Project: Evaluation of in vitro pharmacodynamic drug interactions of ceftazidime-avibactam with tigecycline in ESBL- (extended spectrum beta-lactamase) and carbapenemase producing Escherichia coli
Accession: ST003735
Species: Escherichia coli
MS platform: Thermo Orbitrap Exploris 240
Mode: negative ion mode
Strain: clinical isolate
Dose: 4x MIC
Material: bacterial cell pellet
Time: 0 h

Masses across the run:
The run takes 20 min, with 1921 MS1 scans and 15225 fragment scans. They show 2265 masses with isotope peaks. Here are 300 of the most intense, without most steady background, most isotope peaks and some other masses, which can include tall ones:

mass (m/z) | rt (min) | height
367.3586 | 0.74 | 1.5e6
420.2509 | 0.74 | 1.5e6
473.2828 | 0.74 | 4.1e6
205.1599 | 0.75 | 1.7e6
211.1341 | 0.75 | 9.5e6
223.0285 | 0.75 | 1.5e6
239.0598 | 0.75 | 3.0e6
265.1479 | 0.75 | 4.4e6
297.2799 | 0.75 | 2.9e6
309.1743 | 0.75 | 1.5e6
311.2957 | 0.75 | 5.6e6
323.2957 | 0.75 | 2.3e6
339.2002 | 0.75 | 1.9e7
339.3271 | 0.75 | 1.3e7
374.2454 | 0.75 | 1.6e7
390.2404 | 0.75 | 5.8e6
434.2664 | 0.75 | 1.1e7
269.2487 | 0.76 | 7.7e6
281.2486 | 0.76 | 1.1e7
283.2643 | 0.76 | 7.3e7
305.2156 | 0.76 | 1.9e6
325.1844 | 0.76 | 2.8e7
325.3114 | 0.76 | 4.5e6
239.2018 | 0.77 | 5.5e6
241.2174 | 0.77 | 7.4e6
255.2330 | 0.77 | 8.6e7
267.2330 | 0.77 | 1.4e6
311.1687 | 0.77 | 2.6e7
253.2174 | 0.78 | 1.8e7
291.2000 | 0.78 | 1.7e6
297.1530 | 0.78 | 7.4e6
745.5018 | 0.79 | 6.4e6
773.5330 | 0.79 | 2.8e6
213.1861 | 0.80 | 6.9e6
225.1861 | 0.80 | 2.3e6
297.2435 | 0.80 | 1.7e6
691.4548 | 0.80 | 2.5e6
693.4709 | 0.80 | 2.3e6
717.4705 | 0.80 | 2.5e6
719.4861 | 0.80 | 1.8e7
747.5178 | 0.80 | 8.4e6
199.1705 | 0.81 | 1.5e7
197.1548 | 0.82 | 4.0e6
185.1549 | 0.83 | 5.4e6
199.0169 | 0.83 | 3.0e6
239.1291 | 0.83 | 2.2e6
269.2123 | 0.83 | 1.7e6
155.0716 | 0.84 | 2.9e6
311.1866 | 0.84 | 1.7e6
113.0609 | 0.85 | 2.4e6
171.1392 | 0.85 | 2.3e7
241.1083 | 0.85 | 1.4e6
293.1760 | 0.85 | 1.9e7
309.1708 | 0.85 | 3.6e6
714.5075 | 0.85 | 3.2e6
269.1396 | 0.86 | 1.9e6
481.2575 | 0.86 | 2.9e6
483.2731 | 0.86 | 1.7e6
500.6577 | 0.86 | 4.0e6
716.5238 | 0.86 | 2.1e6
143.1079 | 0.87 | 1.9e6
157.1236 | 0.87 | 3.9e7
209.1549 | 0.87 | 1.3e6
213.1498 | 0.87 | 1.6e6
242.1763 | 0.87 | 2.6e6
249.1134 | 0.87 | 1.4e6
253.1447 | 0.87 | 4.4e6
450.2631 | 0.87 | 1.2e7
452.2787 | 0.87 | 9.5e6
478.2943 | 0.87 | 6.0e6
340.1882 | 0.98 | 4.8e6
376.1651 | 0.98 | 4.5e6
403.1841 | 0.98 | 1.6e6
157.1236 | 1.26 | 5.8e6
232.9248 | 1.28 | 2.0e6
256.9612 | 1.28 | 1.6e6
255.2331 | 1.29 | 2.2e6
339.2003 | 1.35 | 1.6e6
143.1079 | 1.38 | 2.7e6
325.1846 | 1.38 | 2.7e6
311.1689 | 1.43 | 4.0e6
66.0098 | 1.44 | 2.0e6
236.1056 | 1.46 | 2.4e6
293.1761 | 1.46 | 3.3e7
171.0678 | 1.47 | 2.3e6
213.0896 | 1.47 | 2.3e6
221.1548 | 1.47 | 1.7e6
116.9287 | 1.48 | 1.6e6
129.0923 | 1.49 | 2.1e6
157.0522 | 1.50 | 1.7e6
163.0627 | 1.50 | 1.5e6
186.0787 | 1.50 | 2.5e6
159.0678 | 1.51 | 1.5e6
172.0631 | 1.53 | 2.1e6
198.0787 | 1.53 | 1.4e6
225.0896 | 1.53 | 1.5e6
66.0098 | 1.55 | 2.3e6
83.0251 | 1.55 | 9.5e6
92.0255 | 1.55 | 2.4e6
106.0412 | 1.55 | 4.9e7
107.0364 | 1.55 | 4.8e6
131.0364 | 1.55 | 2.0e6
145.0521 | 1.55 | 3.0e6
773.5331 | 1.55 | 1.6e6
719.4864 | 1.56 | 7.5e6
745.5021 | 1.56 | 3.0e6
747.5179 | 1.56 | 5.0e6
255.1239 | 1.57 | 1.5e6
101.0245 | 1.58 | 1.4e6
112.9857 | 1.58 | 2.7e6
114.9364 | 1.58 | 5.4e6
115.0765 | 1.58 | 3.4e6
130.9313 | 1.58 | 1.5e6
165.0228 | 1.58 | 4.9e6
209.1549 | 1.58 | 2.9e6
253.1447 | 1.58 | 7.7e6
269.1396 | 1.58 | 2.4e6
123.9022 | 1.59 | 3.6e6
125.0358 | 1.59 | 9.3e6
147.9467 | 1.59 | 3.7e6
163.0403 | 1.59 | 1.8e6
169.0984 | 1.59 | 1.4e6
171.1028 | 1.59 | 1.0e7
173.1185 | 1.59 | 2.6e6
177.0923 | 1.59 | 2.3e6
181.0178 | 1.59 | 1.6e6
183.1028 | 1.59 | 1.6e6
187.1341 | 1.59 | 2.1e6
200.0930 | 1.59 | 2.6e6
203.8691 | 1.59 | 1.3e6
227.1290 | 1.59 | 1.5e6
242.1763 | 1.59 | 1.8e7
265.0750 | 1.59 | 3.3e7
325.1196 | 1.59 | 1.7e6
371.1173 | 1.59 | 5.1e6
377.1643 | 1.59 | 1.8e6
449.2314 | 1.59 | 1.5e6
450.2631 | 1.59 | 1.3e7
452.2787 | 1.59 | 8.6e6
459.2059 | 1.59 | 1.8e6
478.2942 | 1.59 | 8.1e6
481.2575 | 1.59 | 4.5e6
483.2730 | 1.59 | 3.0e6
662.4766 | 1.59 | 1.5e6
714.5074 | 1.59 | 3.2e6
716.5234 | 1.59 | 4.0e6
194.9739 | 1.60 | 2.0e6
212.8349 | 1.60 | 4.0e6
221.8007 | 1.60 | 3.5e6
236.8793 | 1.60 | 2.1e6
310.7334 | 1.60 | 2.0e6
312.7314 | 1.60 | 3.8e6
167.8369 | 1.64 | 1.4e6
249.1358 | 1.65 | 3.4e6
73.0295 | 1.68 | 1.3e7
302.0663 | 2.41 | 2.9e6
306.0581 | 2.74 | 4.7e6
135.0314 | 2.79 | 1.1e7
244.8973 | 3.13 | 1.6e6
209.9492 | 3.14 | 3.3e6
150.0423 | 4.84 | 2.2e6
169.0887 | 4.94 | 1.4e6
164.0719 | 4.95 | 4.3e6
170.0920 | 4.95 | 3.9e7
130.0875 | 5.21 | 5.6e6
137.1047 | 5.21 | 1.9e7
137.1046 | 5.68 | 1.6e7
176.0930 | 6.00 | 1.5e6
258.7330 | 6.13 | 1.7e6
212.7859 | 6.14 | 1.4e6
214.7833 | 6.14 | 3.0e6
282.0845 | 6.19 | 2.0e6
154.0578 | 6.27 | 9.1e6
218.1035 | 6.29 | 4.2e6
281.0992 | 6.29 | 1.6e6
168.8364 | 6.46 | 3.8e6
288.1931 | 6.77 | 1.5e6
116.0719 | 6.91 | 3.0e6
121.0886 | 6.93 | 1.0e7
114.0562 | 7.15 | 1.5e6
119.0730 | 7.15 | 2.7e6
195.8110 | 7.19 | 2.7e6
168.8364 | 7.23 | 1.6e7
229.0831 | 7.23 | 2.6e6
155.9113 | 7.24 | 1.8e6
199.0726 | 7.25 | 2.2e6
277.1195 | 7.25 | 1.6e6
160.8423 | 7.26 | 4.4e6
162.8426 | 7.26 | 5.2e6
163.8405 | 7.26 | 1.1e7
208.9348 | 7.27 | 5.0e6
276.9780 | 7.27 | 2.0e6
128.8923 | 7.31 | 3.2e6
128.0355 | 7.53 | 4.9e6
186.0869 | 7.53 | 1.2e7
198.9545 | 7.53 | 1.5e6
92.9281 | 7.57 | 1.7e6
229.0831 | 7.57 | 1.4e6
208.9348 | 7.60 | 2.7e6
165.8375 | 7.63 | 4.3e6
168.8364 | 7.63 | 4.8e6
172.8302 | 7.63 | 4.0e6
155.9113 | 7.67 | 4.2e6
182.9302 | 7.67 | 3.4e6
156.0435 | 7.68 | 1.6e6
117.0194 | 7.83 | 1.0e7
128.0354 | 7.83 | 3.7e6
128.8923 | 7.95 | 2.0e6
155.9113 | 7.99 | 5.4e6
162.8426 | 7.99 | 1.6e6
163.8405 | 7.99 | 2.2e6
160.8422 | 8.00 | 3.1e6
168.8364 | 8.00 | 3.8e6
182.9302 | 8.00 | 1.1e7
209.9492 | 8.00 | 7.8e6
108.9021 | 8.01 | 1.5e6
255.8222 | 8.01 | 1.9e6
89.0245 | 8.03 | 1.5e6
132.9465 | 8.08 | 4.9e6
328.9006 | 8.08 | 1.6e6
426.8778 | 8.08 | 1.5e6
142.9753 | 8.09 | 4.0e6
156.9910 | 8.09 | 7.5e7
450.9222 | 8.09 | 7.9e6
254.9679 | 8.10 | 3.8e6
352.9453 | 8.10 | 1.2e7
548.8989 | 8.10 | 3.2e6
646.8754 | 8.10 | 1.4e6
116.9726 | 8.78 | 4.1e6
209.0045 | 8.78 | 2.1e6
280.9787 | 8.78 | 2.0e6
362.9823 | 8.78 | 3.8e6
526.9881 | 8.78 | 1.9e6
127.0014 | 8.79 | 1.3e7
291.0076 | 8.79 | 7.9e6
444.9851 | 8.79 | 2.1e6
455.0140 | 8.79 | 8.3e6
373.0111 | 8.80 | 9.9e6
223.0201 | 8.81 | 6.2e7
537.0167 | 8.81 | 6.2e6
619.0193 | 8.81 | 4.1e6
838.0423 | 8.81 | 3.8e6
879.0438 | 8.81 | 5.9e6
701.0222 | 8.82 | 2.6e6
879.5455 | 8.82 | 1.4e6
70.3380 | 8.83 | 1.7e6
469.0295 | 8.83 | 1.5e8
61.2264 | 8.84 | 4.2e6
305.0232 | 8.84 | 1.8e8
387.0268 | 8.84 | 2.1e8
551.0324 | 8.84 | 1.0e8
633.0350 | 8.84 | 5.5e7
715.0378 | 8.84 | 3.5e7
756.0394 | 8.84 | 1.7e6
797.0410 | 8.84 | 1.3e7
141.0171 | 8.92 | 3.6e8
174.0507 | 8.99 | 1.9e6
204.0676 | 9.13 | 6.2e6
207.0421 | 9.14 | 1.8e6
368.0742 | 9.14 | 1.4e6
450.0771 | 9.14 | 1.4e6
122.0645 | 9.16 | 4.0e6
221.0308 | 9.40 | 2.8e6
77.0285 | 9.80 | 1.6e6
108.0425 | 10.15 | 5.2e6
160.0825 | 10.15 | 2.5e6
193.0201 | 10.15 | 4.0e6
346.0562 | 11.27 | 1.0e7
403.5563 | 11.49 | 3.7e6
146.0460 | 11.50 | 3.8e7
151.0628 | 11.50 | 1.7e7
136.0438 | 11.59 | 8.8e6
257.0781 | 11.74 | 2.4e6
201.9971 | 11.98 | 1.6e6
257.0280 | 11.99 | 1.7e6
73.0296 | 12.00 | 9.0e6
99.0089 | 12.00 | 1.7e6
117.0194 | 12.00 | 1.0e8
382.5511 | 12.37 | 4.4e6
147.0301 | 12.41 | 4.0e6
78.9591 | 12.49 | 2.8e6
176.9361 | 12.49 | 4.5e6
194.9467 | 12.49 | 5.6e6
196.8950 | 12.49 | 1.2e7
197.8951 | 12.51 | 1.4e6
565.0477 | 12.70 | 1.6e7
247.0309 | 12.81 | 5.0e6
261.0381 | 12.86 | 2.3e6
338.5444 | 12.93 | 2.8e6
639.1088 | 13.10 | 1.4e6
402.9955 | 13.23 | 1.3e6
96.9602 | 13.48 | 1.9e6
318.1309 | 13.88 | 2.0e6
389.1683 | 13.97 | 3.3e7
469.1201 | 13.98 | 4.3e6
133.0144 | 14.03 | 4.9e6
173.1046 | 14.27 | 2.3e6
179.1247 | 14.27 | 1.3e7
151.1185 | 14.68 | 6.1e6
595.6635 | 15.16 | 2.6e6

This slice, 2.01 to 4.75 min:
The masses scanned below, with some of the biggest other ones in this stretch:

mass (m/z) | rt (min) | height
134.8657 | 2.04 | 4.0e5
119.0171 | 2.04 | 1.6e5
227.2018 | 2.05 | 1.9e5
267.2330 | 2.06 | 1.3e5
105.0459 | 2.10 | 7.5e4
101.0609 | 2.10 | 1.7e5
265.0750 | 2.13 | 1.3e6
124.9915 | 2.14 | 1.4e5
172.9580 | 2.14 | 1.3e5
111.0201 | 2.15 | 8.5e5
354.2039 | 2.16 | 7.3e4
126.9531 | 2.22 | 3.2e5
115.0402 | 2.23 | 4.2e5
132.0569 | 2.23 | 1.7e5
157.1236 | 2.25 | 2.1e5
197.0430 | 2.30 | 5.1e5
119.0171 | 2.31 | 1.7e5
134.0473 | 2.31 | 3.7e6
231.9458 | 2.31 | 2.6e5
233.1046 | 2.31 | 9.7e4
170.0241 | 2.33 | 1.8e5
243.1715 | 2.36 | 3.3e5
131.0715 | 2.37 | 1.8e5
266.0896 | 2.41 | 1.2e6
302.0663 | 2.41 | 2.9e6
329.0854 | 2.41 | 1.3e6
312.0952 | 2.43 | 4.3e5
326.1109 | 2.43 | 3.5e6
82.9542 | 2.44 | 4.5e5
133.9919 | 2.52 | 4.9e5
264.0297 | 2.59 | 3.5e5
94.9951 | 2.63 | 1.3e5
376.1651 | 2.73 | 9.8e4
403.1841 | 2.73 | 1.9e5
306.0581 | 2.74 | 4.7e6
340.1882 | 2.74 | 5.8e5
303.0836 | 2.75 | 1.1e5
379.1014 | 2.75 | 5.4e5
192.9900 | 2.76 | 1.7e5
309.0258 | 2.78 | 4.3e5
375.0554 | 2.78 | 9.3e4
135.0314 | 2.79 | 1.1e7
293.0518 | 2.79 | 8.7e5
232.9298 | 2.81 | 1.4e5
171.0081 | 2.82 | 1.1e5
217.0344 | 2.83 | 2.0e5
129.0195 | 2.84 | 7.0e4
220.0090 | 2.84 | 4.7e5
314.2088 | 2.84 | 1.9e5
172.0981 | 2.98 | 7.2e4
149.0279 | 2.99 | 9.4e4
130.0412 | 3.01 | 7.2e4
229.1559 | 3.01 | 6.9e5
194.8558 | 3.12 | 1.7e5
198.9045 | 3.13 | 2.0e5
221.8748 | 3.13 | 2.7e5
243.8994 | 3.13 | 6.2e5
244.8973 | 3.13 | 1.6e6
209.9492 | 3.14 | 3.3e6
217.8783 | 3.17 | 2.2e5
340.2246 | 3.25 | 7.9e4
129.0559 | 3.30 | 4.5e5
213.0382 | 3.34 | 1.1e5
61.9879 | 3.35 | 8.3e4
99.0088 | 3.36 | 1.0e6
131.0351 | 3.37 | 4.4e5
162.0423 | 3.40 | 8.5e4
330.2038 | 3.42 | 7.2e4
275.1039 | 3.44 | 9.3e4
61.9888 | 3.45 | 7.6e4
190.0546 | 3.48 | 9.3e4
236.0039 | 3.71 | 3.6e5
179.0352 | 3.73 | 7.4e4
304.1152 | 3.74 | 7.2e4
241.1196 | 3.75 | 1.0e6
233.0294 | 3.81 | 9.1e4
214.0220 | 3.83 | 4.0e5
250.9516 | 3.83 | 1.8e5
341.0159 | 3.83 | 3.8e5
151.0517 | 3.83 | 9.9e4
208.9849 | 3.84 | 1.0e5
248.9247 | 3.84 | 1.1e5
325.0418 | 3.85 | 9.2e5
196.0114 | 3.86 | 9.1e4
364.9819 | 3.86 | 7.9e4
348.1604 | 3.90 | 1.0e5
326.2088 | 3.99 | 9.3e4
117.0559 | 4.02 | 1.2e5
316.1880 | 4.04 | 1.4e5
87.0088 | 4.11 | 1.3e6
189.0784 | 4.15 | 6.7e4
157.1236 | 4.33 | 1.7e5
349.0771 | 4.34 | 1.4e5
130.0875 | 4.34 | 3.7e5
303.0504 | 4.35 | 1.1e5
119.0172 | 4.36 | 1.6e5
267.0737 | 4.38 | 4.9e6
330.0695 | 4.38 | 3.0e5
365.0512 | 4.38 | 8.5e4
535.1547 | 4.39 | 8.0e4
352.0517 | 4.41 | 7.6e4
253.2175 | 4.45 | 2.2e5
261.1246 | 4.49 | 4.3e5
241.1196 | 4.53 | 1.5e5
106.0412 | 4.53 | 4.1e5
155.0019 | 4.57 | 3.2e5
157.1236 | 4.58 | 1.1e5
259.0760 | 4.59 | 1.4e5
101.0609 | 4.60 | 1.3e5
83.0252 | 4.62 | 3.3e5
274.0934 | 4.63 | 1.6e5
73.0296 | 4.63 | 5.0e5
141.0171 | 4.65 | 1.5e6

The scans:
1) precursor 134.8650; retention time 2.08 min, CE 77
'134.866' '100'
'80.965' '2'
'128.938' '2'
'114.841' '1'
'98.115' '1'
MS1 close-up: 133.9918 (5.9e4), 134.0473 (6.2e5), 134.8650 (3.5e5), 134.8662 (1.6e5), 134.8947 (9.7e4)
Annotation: Likely inorganic or metal-containing ion. (p = 0.65)

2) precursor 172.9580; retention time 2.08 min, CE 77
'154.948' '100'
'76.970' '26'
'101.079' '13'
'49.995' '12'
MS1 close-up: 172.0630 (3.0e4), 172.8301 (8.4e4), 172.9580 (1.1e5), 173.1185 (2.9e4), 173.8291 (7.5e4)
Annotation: Likely inorganic or metal-containing ion. (p = 0.65) The spectrum may be mixed.

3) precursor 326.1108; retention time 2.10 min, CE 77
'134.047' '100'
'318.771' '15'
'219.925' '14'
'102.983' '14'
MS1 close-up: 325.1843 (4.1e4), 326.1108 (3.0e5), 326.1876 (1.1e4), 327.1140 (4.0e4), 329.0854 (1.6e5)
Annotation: Likely formula C11H15N5O4 ([M+HCOO]-, ion C12H16N5O6-). (p = 0.78).
Peaks: 134.047 C5H4N5- loss of C7H12O6

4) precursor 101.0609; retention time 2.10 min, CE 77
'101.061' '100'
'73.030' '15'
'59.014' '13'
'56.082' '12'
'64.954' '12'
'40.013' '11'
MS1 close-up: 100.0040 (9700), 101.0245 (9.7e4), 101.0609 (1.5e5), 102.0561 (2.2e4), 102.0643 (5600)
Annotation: Composition C5H9O2-; not identified further.

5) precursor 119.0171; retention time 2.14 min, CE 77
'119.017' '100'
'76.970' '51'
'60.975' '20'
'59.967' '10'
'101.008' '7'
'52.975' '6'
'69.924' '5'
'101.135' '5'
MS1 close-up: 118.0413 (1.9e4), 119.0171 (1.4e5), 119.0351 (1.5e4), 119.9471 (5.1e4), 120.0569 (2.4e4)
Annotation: Best ion formula, uncertain: C4H7O2S-. (p = 0.51). Likely class: Sulfonyls.
Peaks: 60.975 CHOS- loss of C3H6O; 76.970 CHO2S- loss of C3H6; 101.008 C4H5OS- loss of H2O; 119.017 C4H7O2S- precursor

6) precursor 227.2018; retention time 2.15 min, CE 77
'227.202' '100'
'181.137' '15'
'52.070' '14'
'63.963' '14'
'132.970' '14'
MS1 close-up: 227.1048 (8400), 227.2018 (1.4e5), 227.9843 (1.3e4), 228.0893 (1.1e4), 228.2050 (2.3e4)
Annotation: Best ion formula, uncertain: C14H27O2-.

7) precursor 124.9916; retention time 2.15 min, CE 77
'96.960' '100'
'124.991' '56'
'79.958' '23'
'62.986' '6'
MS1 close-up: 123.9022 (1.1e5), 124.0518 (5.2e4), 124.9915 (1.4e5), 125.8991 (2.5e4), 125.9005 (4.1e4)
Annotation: Likely formula C2H6O4S ([M-H]-, ion C2H5O4S-). (p = 0.96).
Candidates for C2H6O4S [M-H]-, with the chance of each: Isethionic acid, O=S(=O)(O)CCO 48%; Ethyl sulfate, CCOS(=O)(=O)O 20%; other 32%
Peaks: 96.960 HO4S- loss of C2H4; 124.991 C2H5O4S- precursor

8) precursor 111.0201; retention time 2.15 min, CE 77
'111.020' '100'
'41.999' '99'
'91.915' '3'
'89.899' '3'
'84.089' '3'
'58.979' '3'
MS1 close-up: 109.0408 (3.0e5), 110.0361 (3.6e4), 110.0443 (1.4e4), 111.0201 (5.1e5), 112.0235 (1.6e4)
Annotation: Composition C4H3N2O2-; not identified further. (p = 0.99).
Peaks: 41.999 CNO- loss of C3H3NO; 111.020 C4H3N2O2- precursor

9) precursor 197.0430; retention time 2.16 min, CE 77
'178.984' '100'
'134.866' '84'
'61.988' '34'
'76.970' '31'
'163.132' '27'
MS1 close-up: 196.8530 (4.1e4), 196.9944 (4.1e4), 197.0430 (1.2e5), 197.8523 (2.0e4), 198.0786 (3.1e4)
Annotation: Likely inorganic or metal-containing ion. (p = 0.80) The spectrum may be mixed.

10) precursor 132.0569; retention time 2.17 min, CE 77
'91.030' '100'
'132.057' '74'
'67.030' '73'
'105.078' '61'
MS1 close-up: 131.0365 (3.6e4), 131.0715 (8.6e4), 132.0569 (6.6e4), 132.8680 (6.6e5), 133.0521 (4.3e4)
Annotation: Likely formula C7H7N3 ([M-H]-, ion C7H6N3-). (p = 0.87).
Peaks: 67.030 C3H3N2- loss of C4H3N; 91.030 C5H3N2- loss of C2H3N; 132.057 C7H6N3- precursor

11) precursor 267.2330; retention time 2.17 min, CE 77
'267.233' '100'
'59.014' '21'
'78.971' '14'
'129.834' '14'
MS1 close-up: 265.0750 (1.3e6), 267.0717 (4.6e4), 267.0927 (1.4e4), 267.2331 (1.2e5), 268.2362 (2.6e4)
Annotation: Best ion formula, uncertain: C17H31O2-. This scan alone may not settle the call.

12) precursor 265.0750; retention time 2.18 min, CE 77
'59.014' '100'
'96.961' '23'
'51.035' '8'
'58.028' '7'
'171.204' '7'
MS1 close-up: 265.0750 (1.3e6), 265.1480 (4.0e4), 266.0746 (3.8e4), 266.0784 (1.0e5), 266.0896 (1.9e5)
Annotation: Likely formula C10H18O6S ([M-H]-, ion C10H17O6S-). This scan alone may not settle the call. (p = 0.74).
Peaks: 59.014 C2H3O2-; 96.961 HO4S- loss of C10H16O2

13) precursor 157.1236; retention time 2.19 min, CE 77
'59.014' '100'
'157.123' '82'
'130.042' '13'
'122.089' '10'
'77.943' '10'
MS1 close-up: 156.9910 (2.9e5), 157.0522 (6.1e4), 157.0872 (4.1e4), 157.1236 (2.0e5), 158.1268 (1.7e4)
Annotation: Likely formula C9H18O2 ([M-H]-, ion C9H17O2-). (p = 0.83) The spectrum may be mixed.
Candidates for C9H18O2 [M-H]-, with the chance of each: Heptyl acetate, CCCCCCCOC(C)=O 28%; other 72%
Peaks: 59.014 C2H3O2- loss of C7H14; 157.123 C9H17O2- precursor

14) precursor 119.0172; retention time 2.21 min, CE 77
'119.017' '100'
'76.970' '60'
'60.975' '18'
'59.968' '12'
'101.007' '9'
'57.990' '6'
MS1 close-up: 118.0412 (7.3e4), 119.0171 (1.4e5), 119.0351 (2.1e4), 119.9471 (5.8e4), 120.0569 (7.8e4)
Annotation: Best ion formula, uncertain: C4H7O2S-. (p = 0.51). Likely class: Sulfonyls.
Peaks: 60.975 CHOS- loss of C3H6O; 76.970 CHO2S- loss of C3H6; 101.007 C4H5OS- loss of H2O; 119.017 C4H7O2S- precursor

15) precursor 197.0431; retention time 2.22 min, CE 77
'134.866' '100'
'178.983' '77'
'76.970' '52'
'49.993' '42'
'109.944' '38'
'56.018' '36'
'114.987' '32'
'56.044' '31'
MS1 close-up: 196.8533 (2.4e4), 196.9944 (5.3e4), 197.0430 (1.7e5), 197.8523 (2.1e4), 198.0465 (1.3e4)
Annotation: Likely inorganic or metal-containing ion. (p = 0.65)

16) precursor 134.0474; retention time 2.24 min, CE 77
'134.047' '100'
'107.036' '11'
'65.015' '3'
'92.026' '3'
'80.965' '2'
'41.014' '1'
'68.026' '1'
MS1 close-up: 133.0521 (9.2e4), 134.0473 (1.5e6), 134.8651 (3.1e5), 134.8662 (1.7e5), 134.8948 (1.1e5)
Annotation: Level 2: Adenine | C5H5N5 | [M-H]- | n1cnc2[nH]cnc2c1N. (Organoheterocyclic compounds / Imidazopyrimidines).
Peaks: 65.015 C3HN2- loss of C2H3N3; 92.026 C4H2N3- loss of CH2N2; 107.036 C4H3N4- loss of HCN; 134.047 C5H4N5- precursor

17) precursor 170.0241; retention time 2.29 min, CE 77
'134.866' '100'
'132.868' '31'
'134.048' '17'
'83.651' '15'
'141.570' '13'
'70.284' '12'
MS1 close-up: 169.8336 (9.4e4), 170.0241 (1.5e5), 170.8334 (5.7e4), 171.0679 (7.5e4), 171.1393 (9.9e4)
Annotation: Comes out with scan 16, and the two masses fit one molecule, C5H5N5, as [M-H]- there and [M+Cl]- here. The ion is then C5H5ClN5-.

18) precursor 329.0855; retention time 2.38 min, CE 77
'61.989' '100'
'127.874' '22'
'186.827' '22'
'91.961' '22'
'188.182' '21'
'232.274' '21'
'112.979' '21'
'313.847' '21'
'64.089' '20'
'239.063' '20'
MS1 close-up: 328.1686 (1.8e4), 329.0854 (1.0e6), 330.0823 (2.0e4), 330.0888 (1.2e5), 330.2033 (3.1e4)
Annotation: No annotation.

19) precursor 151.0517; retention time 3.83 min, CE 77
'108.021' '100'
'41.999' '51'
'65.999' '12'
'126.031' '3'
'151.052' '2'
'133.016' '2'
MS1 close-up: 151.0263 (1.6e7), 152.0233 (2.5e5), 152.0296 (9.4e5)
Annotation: Best ion formula, uncertain: C7H7N2O2-. The spectrum may be mixed.

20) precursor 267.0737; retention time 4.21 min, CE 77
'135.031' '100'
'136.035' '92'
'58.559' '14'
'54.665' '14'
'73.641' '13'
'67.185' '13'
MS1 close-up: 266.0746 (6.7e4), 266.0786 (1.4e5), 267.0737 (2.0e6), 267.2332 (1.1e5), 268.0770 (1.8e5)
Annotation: Tentatively Inosine, O=c1nc[nH]c2c1ncn2C1OC(CO)C(O)C1O (C10H12N4O5, [M-H]-).

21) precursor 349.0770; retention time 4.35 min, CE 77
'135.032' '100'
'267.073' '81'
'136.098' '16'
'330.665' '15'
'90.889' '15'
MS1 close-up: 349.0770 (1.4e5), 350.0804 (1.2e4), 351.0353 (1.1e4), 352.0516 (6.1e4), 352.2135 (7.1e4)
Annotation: Elutes with scan 20, and together they fit one molecule, C10H12N4O5, as [M-H]- there and [M-H+CH3COONa]- here. From this scan alone: Unknown.

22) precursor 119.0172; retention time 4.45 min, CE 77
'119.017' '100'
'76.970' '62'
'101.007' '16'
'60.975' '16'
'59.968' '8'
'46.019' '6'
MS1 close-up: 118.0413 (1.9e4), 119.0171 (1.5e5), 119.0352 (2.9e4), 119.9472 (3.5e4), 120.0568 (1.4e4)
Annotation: Best ion formula, uncertain: C4H7O2S-. (p = 0.51). Likely class: Sulfonyls.
Peaks: 60.975 CHOS- loss of C3H6O; 76.970 CHO2S- loss of C3H6; 101.007 C4H5OS- loss of H2O; 119.017 C4H7O2S- precursor

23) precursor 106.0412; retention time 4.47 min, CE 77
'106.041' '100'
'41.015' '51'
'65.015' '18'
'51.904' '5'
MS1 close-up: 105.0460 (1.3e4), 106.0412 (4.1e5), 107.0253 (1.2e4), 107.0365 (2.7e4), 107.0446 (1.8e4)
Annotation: Likely formula C5H5N3 ([M-H]-, ion C5H4N3-). (p = 0.99).
Peaks: 65.015 C3HN2- loss of C2H3N; 106.041 C5H4N3- precursor

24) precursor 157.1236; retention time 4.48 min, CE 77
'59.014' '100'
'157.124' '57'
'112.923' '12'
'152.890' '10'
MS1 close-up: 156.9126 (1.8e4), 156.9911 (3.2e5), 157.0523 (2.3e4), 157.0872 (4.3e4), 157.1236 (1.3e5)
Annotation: Likely formula C9H18O2 ([M-H]-, ion C9H17O2-). (p = 0.94).
Candidates for C9H18O2 [M-H]-, with the chance of each: Heptyl acetate, CCCCCCCOC(C)=O 28%; other 72%
Peaks: 59.014 C2H3O2- loss of C7H14; 157.124 C9H17O2- precursor

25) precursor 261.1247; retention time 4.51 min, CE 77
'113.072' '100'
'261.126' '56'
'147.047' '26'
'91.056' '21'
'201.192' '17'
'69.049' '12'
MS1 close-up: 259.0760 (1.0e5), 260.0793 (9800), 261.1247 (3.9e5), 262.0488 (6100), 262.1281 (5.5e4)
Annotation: Composition C14H17N2O3-; not identified further. (p = 1.00). Likely class: Carboxylic acids and derivatives.
Peaks: 91.056 C7H7- loss of C7H10N2O3; 113.072 C5H9N2O- loss of C9H8O2; 261.126 C14H17N2O3- precursor

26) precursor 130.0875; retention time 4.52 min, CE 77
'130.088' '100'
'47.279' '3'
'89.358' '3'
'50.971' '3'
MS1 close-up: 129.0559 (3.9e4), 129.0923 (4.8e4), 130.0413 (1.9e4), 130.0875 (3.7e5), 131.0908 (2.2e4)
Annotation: Composition C6H12NO2-; not identified further. This scan alone may not settle the call.

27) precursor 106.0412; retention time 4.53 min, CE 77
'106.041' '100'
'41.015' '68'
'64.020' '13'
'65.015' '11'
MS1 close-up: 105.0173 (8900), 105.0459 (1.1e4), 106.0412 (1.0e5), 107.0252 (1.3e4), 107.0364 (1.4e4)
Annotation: Likely formula C5H5N3 ([M-H]-, ion C5H4N3-). (p = 0.90).
Candidates for C5H5N3 [M-H]-, with the chance of each: 5-ethynyl-1H-imidazol-2-amine, C#Cc1cnc(N)[nH]1 11%; CC(CC#N)=NC#N (in silico) 4%; other 85%
Peaks: 64.020 C4H2N- loss of CH2N2; 65.015 C3HN2- loss of C2H3N; 106.041 C5H4N3- precursor

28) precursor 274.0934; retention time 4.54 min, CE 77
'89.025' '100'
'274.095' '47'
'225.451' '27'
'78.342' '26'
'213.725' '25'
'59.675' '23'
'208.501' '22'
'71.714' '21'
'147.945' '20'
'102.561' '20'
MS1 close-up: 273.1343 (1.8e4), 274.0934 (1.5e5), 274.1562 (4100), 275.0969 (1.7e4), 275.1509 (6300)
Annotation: Composition C11H16NO7-; not identified further. This scan alone may not settle the call. Some main peaks are unassigned, so the spectrum may be mixed.

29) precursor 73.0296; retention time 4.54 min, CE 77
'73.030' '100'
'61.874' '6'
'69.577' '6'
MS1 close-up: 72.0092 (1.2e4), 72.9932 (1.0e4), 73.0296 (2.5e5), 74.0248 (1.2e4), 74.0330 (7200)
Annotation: Composition C3H5O2-; not identified further. This scan alone may not settle the call.

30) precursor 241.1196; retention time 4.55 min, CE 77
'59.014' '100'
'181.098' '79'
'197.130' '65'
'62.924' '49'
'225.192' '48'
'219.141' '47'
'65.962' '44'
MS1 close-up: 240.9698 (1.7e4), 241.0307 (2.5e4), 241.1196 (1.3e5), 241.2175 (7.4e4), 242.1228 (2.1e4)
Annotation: Best ion formula, uncertain: C11H17N2O4-. (p = 0.88) The spectrum may be mixed.
Peaks: 59.014 C2H3O2- loss of C9H14N2O2; 181.098 C9H13N2O2- loss of C2H4O2; 197.130 C10H17N2O2- loss of CO2

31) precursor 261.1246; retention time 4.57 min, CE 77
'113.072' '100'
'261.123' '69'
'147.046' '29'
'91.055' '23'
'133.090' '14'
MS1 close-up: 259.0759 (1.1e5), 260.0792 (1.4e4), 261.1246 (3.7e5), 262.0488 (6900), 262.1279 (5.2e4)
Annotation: Composition C14H17N2O3-; not identified further. (p = 1.00). Likely class: Carboxylic acids and derivatives.
Peaks: 91.055 C7H7- loss of C7H10N2O3; 113.072 C5H9N2O- loss of C9H8O2; 133.090 C9H11N-•; 147.046 C9H7O2- loss of C5H10N2O; 261.123 C14H17N2O3- precursor

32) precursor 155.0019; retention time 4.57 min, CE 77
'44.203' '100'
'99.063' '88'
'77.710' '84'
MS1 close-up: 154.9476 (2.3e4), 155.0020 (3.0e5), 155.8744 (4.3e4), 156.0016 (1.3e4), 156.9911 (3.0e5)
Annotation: Best ion formula, uncertain: C3H7O5S-. This scan alone may not settle the call. Some main peaks are unassigned, so the spectrum may be mixed.

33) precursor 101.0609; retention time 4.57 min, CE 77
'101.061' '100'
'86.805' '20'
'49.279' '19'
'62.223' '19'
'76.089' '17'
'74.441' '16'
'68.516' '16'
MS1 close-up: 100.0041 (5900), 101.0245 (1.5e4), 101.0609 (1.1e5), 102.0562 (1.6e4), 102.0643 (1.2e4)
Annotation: Composition C5H9O2-; not identified further. This scan alone may not settle the call. Some main peaks are unassigned, so the spectrum may be mixed.

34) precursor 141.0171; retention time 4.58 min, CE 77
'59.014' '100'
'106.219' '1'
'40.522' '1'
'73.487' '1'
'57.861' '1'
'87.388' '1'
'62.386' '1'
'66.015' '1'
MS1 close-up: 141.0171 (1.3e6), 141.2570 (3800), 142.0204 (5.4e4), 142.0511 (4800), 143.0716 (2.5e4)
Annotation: Best ion formula, uncertain: C4H6NaO4-. Another ion of the same compound would help confirm this. (p = 0.77).
Peaks: 59.014 C2H3O2- loss of C2H3NaO2

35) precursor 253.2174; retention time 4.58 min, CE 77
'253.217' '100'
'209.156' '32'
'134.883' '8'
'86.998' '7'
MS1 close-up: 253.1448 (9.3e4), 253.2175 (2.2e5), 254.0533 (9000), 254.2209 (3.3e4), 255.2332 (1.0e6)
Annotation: Composition C16H29O2-; not identified further. This scan alone may not settle the call.

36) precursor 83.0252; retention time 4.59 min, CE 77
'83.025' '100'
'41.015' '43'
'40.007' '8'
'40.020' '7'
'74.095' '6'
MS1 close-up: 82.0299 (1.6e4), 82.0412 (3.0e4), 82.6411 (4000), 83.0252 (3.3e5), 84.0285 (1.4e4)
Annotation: Likely formula C3H4N2O ([M-H]-, ion C3H3N2O-). (p = 0.95).
Candidates for C3H4N2O [M-H]-, with the chance of each: N-cyanoacetamide, CC(=O)NC#N 20%; other 80%
Peaks: 40.020 C2H2N- loss of HNCO; 83.025 C3H3N2O- precursor

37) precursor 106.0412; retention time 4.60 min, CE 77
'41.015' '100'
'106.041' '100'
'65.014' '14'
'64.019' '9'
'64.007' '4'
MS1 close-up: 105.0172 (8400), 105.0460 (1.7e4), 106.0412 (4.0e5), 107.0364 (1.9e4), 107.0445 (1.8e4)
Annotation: Likely formula C5H5N3 ([M-H]-, ion C5H4N3-). (p = 0.90).
Candidates for C5H5N3 [M-H]-, with the chance of each: 5-ethynyl-1H-imidazol-2-amine, C#Cc1cnc(N)[nH]1 11%; CC(CC#N)=NC#N (in silico) 4%; other 85%
Peaks: 64.019 C4H2N- loss of CH2N2; 65.014 C3HN2- loss of C2H3N; 106.041 C5H4N3- precursor

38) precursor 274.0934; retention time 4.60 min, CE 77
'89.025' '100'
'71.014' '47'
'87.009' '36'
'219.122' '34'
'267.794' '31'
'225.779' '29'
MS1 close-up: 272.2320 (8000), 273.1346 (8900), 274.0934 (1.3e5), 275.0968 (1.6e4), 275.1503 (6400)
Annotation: Composition C11H16NO7-; not identified further. (p = 0.94).
Candidates for C11H17NO7 [M-H]-, with the chance of each: CC(O)=NC1C2OCC(O2)C(O)C1OC(C)C(=O)O 42%; (5-acetamido-3,4,6-trihydroxyoxan-2-yl)methyl prop-2-enoate, C=CC(=O)OCC1OC(O)C(NC(C)=O)C(O)C1O 5%; other 53%
Peaks: 71.014 C3H3O2-; 87.009 C3H3O3- loss of C8H13NO4; 89.025 C3H5O3- loss of C8H11NO4

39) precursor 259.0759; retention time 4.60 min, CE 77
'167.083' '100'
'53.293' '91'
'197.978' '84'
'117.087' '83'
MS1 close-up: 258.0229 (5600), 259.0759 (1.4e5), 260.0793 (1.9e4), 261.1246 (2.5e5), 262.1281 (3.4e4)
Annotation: Composition C10H15N2O4S-; not identified further. This scan alone may not settle the call.

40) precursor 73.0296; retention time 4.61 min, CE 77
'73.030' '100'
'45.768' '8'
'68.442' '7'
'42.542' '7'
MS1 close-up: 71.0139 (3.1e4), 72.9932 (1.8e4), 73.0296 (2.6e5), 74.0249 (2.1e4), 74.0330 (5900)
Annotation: Best ion formula, uncertain: C3H5O2-. This scan alone may not settle the call.

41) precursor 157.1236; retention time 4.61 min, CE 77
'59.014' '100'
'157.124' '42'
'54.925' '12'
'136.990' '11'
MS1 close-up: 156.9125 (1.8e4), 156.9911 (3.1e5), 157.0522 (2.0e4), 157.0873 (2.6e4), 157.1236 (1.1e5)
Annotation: Likely formula C9H18O2 ([M-H]-, ion C9H17O2-). (p = 0.94).
Candidates for C9H18O2 [M-H]-, with the chance of each: Heptyl acetate, CCCCCCCOC(C)=O 28%; other 72%
Peaks: 59.014 C2H3O2- loss of C7H14; 157.124 C9H17O2- precursor

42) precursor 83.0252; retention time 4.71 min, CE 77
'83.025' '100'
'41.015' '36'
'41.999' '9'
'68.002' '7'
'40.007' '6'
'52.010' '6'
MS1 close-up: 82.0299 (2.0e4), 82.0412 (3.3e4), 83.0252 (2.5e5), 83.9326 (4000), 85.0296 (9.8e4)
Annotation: Likely formula C3H4N2O ([M-H]-, ion C3H3N2O-). (p = 0.96).
Candidates for C3H4N2O [M-H]-, with the chance of each: N-cyanoacetamide, CC(=O)NC#N 43%; other 57%
Peaks: 41.999 CNO- loss of C2H3N; 68.002 C2N2O-•; 83.025 C3H3N2O- precursor

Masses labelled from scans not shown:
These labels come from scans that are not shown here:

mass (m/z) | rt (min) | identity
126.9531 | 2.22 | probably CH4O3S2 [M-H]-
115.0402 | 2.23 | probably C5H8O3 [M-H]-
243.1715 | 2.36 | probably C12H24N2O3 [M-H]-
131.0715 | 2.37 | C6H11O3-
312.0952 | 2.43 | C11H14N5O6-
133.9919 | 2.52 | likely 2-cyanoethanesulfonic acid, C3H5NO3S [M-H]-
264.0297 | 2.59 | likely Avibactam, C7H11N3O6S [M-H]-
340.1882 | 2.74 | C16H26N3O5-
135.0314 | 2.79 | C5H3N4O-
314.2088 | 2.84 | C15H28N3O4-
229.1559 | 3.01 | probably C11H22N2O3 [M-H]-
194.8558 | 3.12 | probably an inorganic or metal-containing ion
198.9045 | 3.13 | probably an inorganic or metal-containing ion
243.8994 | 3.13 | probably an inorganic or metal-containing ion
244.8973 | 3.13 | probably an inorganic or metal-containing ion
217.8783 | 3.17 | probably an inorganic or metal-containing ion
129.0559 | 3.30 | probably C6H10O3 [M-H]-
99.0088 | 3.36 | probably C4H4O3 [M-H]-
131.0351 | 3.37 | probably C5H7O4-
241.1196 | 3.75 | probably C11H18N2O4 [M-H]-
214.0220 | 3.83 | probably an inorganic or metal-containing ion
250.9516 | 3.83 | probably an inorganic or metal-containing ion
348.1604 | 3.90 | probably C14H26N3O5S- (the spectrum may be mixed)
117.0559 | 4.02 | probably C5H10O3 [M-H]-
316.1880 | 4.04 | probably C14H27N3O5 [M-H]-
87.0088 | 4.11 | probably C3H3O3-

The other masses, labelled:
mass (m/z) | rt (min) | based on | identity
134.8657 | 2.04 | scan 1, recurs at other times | probably an inorganic or metal-containing ion (perhaps background, or a peak's tail)
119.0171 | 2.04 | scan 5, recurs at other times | tentatively C4H7O2S- (perhaps background, or a peak's tail)
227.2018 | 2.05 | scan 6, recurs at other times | tentatively C14H27O2- (perhaps background, or a peak's tail)
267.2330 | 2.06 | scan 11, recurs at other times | tentatively C17H31O2- (perhaps background, or a peak's tail)
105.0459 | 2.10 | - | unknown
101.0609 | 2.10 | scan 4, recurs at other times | probably C5H9O2- (perhaps background, or a peak's tail)
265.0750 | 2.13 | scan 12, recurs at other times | probably C10H18O6S [M-H]- (perhaps background, or a peak's tail)
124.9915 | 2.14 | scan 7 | probably C2H6O4S [M-H]-
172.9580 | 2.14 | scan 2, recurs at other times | probably an inorganic or metal-containing ion (perhaps background, or a peak's tail)
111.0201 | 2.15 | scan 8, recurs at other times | C4H3N2O2- (perhaps background, or a peak's tail)
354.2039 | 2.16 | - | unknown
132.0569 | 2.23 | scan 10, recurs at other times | probably C7H7N3 [M-H]- (perhaps background, or a peak's tail)
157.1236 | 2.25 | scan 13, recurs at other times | probably C9H18O2 [M-H]- (the spectrum may be mixed) (perhaps background, or a peak's tail)
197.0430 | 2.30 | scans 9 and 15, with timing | probably [M+NO3]- of the molecule that gives 134.0473 (putatively Adenine)
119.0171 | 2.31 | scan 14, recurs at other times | tentatively C4H7O2S- (perhaps background, or a peak's tail)
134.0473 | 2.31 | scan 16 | putatively Adenine, C5H5N5 [M-H]-
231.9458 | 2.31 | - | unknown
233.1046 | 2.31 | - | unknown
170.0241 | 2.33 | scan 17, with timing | probably [M+Cl]- of the molecule that gives 134.0473 (putatively Adenine)
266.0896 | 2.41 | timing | probably [M-H]- of the molecule that gives 312.0952 (C10H13N5O4)
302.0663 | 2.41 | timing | probably [M+Cl]- of the molecule that gives 312.0952 (C10H13N5O4)
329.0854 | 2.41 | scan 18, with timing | probably [M+NO3]- of the molecule that gives 312.0952 (C10H13N5O4)
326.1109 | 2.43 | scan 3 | probably C11H15N5O4 [M+HCOO]-
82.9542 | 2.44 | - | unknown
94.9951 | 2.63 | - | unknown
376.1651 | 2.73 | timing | probably [M+Cl]- of the molecule that gives 340.1882 (C16H27N3O5)
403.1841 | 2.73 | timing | probably [M+NO3]- of the molecule that gives 340.1882 (C16H27N3O5)
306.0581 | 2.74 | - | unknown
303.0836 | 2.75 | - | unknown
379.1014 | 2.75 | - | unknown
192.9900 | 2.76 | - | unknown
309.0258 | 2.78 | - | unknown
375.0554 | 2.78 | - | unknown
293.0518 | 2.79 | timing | probably [2M+Na-2H]- of the molecule that gives 135.0314 (C5H4N4O)
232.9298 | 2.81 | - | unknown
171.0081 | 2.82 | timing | probably [M+Cl]- of the molecule that gives 135.0314 (C5H4N4O)
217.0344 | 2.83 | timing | probably [M-H+CH3COONa]- of the molecule that gives 135.0314 (C5H4N4O)
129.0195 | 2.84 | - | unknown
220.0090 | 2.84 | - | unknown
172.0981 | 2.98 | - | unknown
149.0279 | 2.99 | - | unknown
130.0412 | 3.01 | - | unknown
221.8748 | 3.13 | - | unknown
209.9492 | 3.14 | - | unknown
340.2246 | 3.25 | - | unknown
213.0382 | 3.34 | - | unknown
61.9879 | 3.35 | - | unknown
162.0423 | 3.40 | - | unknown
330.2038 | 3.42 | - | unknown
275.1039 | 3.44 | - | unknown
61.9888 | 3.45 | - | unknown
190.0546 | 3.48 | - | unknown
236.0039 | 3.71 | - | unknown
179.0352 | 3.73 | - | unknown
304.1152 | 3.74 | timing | probably [M+NO3]- of the molecule that gives 241.1196 (C11H18N2O4)
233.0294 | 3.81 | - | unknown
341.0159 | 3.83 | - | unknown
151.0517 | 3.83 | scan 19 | tentatively C7H7N2O2- (the spectrum may be mixed)
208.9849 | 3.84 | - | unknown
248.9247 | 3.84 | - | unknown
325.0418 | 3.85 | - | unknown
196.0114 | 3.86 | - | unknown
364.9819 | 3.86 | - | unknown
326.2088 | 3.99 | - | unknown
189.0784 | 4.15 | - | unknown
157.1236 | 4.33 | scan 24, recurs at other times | probably C9H18O2 [M-H]- (perhaps background, or a peak's tail)
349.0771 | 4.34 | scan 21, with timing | probably [M-H+CH3COONa]- of the molecule that gives 267.0737 (tentatively Inosine)
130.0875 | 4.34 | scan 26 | probably C6H12NO2-
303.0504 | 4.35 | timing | probably [M+Cl]- of the molecule that gives 267.0737 (tentatively Inosine)
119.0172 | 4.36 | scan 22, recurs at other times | tentatively C4H7O2S- (perhaps background, or a peak's tail)
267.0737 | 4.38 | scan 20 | tentatively Inosine, C10H12N4O5 [M-H]-
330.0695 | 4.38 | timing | probably [M+NO3]- of the molecule that gives 267.0737 (tentatively Inosine)
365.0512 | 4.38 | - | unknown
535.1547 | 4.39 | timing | probably [2M-H]- of the molecule that gives 267.0737 (tentatively Inosine)
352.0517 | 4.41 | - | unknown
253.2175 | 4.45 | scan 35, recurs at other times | probably C16H29O2- (perhaps background, or a peak's tail)
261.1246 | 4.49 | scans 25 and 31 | C14H17N2O3-
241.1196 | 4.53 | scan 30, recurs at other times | tentatively C11H17N2O4- (the spectrum may be mixed) (perhaps background, or a peak's tail)
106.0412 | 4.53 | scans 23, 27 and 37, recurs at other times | probably C5H5N3 [M-H]- (perhaps background, or a peak's tail)
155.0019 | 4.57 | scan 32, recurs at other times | tentatively C3H7O5S- (the spectrum may be mixed) (perhaps background, or a peak's tail)
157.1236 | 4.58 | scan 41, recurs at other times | probably C9H18O2 [M-H]- (perhaps background, or a peak's tail)
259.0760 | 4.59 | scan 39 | probably C10H15N2O4S-
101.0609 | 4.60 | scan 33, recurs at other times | probably C5H9O2- (the spectrum may be mixed) (perhaps background, or a peak's tail)
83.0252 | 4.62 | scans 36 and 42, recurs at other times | probably C3H4N2O [M-H]- (perhaps background, or a peak's tail)
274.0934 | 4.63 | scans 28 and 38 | probably C11H16NO7- (the spectrum may be mixed)
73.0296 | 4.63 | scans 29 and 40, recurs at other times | probably C3H5O2- (perhaps background, or a peak's tail)
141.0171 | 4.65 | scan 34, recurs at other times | tentatively C4H6NaO4- (perhaps background, or a peak's tail)

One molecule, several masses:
- At 2.31 min, 3 masses probably come from one molecule, putatively Adenine (C5H5N5): 134.0473 [M-H]-, 170.0241 [M+Cl]- and 197.0430 [M+NO3]-.
- At 2.43 min, 4 masses probably come from one molecule, C10H13N5O4: 312.0952 [M+HCOO]-, 266.0896 [M-H]-, 302.0663 [M+Cl]- and 329.0854 [M+NO3]-.
- At 2.74 min, 3 masses probably come from one molecule, C16H27N3O5: 340.1882 [M-H]-, 376.1651 [M+Cl]- and 403.1841 [M+NO3]-.
- At 2.79 min, 4 masses probably come from one molecule, C5H4N4O: 135.0314 [M-H]-, 171.0081 [M+Cl]-, 217.0344 [M-H+CH3COONa]- and 293.0518 [2M+Na-2H]-.
- At 3.75 min, 2 masses probably come from one molecule, C11H18N2O4: 241.1196 [M-H]- and 304.1152 [M+NO3]-.
- At 4.38 min, 5 masses probably come from one molecule, tentatively Inosine (C10H12N4O5): 267.0737 [M-H]-, 303.0504 [M+Cl]-, 330.0695 [M+NO3]-, 349.0771 [M-H+CH3COONa]- and 535.1547 [2M-H]-.